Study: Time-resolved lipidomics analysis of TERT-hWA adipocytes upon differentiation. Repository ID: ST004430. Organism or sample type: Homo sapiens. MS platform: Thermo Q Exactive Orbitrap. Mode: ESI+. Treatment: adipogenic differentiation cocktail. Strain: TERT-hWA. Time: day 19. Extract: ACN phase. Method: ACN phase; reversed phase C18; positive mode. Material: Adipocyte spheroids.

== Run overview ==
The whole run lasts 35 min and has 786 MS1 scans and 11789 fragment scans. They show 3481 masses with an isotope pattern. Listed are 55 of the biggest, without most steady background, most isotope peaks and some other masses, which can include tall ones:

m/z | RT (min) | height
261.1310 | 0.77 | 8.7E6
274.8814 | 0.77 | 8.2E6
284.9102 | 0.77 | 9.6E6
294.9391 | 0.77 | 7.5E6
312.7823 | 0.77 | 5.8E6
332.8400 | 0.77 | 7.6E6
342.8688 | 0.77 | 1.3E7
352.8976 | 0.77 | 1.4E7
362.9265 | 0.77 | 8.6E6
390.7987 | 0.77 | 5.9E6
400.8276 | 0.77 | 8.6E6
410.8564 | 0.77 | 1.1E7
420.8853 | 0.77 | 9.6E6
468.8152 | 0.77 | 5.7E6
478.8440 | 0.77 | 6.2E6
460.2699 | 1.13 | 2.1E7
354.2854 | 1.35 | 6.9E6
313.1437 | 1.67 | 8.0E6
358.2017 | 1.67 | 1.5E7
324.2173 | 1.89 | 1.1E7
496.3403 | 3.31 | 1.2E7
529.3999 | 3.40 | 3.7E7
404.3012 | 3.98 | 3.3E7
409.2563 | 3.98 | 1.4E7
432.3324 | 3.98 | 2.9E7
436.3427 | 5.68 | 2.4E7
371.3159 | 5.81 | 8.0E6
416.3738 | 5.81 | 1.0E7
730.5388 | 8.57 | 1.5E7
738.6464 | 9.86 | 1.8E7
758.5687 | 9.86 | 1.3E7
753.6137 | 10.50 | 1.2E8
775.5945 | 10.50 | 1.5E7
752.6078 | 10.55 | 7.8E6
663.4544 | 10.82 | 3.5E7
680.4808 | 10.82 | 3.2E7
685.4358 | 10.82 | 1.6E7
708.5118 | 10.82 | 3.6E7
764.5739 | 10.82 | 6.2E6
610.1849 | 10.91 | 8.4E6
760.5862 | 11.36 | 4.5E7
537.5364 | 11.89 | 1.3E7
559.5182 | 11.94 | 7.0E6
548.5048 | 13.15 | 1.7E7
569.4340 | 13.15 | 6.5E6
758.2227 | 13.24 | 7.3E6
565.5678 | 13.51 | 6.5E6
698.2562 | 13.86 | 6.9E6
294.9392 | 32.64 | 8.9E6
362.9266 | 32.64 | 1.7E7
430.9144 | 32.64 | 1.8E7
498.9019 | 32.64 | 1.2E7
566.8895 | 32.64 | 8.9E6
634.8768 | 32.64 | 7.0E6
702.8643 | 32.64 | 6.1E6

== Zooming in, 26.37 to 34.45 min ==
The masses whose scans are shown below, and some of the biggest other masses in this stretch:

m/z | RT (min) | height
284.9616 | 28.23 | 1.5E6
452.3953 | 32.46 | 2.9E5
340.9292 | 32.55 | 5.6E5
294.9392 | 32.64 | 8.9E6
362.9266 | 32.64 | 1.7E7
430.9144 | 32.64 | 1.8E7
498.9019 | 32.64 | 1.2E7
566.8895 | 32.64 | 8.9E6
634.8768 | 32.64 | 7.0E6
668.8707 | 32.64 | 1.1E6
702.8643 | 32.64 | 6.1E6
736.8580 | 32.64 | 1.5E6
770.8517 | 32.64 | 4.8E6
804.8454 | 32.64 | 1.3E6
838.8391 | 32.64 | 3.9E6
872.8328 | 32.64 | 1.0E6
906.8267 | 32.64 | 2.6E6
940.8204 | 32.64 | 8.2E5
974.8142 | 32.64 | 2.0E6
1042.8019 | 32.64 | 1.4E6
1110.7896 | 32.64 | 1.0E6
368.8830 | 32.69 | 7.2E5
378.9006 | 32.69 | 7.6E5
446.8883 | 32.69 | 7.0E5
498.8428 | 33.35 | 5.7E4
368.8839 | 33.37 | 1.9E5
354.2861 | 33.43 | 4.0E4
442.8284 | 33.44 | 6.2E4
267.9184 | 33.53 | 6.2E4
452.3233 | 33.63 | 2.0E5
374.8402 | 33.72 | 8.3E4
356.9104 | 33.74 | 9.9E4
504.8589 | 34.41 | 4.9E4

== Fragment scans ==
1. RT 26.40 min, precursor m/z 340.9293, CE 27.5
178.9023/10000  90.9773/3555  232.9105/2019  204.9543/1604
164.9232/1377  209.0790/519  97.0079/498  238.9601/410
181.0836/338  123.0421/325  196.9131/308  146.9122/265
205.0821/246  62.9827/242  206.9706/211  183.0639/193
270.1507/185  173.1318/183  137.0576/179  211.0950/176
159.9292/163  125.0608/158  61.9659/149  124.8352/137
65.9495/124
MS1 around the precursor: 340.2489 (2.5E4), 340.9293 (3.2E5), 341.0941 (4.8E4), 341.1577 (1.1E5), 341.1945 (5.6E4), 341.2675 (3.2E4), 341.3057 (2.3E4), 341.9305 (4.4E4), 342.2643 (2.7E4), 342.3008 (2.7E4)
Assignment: Likely inorganic or metal-containing ion.

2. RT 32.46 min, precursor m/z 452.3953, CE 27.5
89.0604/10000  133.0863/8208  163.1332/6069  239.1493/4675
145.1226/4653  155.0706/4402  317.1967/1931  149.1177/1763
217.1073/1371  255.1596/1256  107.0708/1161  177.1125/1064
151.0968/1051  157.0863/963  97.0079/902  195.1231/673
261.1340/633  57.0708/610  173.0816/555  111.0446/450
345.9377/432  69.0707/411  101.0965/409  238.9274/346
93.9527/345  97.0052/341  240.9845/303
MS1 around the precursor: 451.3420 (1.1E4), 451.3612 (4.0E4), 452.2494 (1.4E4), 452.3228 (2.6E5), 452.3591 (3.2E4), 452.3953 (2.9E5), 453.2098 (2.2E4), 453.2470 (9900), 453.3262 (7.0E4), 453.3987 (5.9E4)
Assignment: Ion C24H54NO6+, likely [M+NH4]+ of C24H50O6; structure open. The spectrum may be mixed.
Peak formulas, by exact mass:
57.0708 C4H9+
69.0707 C5H9+
101.0965 C6H13O+
107.0708 C4H11O3+
111.0446 C6H7O2+
145.1226 C8H17O2+
149.1177 C7H17O3+
151.0968 C6H15O4+
155.0706 C8H11O3+
157.0863 C8H13O3+
163.1332 C8H19O3+
173.0816 C8H13O4+
195.1231 C8H19O5+
239.1493 C10H23O6+
Chance of each structure for C24H50O6 [M+NH4]+:
CCCCCCCCCCCCCCOCCOCCOCCOCCOCCO: 0.15
CCCCCCCCCCOCCOCCOCCOCCOCCOCCCC: 0.09
something else: 0.76

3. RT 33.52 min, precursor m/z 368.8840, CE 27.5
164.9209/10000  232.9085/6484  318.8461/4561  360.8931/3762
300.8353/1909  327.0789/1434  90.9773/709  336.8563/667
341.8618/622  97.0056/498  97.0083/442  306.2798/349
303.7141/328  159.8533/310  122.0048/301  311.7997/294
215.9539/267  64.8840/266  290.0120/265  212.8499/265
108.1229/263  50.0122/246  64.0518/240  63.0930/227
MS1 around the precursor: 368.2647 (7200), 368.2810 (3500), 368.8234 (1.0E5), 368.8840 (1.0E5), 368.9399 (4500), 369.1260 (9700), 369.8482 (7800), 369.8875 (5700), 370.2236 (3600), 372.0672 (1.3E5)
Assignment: Likely inorganic or metal-containing ion. The spectrum may be mixed.

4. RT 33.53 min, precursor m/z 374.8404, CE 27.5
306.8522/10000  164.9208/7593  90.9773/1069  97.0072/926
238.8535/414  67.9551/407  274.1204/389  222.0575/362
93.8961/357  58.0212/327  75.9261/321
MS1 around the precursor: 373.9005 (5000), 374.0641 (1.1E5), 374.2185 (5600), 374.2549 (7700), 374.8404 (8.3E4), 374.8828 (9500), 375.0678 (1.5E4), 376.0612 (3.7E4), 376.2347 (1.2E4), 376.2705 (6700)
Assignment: Likely inorganic or metal-containing ion.

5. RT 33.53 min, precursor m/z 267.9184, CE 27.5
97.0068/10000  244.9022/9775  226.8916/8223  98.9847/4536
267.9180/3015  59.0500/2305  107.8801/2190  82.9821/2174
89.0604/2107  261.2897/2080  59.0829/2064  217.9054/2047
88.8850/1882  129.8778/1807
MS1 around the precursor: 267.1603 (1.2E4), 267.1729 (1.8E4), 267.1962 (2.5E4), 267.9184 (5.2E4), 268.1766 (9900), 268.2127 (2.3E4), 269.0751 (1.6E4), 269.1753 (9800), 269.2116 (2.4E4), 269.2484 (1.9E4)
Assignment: Likely inorganic or metal-containing ion. A better scan would help confirm this. The spectrum may be mixed.

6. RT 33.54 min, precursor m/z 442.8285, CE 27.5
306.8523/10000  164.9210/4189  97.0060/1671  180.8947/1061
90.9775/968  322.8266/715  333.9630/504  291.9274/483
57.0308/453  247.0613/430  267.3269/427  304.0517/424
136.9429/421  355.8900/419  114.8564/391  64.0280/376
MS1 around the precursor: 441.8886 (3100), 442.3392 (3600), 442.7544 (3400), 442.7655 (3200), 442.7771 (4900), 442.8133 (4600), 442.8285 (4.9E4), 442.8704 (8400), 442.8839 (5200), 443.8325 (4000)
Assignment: Likely inorganic or metal-containing ion.

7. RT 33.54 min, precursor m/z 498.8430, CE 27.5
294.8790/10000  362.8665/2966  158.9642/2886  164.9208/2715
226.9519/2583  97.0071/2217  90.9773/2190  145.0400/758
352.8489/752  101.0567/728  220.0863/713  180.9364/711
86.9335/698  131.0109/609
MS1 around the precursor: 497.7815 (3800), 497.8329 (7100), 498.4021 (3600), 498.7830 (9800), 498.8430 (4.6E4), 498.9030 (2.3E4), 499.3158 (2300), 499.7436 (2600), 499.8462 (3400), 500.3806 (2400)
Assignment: Likely inorganic or metal-containing ion.

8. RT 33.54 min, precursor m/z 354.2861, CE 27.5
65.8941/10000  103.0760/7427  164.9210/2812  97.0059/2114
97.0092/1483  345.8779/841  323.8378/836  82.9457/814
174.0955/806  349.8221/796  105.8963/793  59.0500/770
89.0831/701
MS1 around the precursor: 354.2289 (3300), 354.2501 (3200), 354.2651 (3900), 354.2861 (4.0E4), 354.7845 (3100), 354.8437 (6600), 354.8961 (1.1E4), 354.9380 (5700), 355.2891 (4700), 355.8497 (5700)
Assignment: Ion formula probably C17H40NO6+. A better scan would help confirm this. Much of the strong signal is not assigned to this ion.

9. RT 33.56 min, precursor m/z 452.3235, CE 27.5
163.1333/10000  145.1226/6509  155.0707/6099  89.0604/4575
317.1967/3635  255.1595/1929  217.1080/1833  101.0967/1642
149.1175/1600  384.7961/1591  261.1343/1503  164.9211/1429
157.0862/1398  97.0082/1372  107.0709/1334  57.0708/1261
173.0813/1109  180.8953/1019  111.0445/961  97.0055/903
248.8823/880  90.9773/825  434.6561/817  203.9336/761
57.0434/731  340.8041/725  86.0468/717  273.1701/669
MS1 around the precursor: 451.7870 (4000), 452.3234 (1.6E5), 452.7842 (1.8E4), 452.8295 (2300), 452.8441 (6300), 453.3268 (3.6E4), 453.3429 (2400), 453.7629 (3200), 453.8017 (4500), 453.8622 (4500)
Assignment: [M+NH4]+ of C22H42O8; best candidate, uncertain: Bis[2-(2-butoxyethoxy)ethyl] hexandioate, CCCCOCCOCCOC(=O)CCCCC(=O)OCCOCCOCCCC.
Peak formulas, by exact mass:
57.0708 C4H9+
89.0604 C4H9O2+
101.0967 C6H13O+
107.0709 C4H11O3+
111.0445 C6H7O2+
145.1226 C8H17O2+
149.1175 C7H17O3+
155.0707 C8H11O3+
157.0862 C8H13O3+
163.1333 C8H19O3+
173.0813 C8H13O4+
217.1080 C10H17O5+
Chance of each structure for C22H42O8 [M+NH4]+:
Bis[2-(2-butoxyethoxy)ethyl] hexandioate, CCCCOCCOCCOC(=O)CCCCC(=O)OCCOCCOCCCC: 0.68
something else: 0.32

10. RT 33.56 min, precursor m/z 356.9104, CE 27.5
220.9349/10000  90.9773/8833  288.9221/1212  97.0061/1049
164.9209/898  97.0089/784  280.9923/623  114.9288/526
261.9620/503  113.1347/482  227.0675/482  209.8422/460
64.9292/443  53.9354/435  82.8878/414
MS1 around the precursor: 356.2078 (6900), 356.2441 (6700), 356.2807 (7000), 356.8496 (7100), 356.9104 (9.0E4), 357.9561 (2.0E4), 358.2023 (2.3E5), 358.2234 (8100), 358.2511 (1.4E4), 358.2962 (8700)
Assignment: Likely inorganic or metal-containing ion. A better scan would help confirm this.

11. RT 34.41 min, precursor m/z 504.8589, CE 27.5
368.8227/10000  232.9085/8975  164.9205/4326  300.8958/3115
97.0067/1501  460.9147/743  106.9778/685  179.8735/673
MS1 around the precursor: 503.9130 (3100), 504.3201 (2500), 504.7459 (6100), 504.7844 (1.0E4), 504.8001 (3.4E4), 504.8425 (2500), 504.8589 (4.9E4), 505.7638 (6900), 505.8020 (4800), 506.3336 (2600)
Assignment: Likely inorganic or metal-containing ion. The spectrum may be mixed.

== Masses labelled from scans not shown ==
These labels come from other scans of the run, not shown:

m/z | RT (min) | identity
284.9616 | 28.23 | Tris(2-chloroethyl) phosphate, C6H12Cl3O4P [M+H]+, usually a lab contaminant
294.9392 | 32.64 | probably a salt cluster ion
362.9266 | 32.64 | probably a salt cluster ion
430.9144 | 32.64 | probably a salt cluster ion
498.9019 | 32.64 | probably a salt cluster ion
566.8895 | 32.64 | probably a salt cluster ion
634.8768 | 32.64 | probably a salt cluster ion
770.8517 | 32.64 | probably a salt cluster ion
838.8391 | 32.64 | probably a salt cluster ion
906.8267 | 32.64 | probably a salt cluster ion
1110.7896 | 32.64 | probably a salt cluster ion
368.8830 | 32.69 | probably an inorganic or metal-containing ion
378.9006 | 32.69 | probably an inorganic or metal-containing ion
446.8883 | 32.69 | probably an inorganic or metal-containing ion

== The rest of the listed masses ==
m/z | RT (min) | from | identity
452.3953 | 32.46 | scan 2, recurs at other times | probably C24H50O6 [M+NH4]+ (the spectrum may be mixed) (perhaps background, or a peak's tail)
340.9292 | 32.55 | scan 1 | probably an inorganic or metal-containing ion
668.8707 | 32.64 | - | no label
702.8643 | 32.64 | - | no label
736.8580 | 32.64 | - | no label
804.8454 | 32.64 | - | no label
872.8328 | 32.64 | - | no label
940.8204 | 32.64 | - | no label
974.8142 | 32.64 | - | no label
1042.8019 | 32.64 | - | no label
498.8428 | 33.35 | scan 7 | probably an inorganic or metal-containing ion
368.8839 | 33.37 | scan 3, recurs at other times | probably an inorganic or metal-containing ion (perhaps background, or a peak's tail)
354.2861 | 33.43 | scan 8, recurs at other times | tentatively C17H40NO6+ (the spectrum may be mixed) (perhaps background, or a peak's tail)
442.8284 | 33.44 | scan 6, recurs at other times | probably an inorganic or metal-containing ion (perhaps background, or a peak's tail)
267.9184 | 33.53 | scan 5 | probably an inorganic or metal-containing ion
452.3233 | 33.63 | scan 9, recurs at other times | tentatively Bis[2-(2-butoxyethoxy)ethyl] hexandioate, C22H42O8 [M+NH4]+, usually a lab contaminant (perhaps background, or a peak's tail)
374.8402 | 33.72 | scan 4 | probably an inorganic or metal-containing ion
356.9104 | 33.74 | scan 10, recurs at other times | probably an inorganic or metal-containing ion (perhaps background, or a peak's tail)
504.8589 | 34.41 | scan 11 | probably an inorganic or metal-containing ion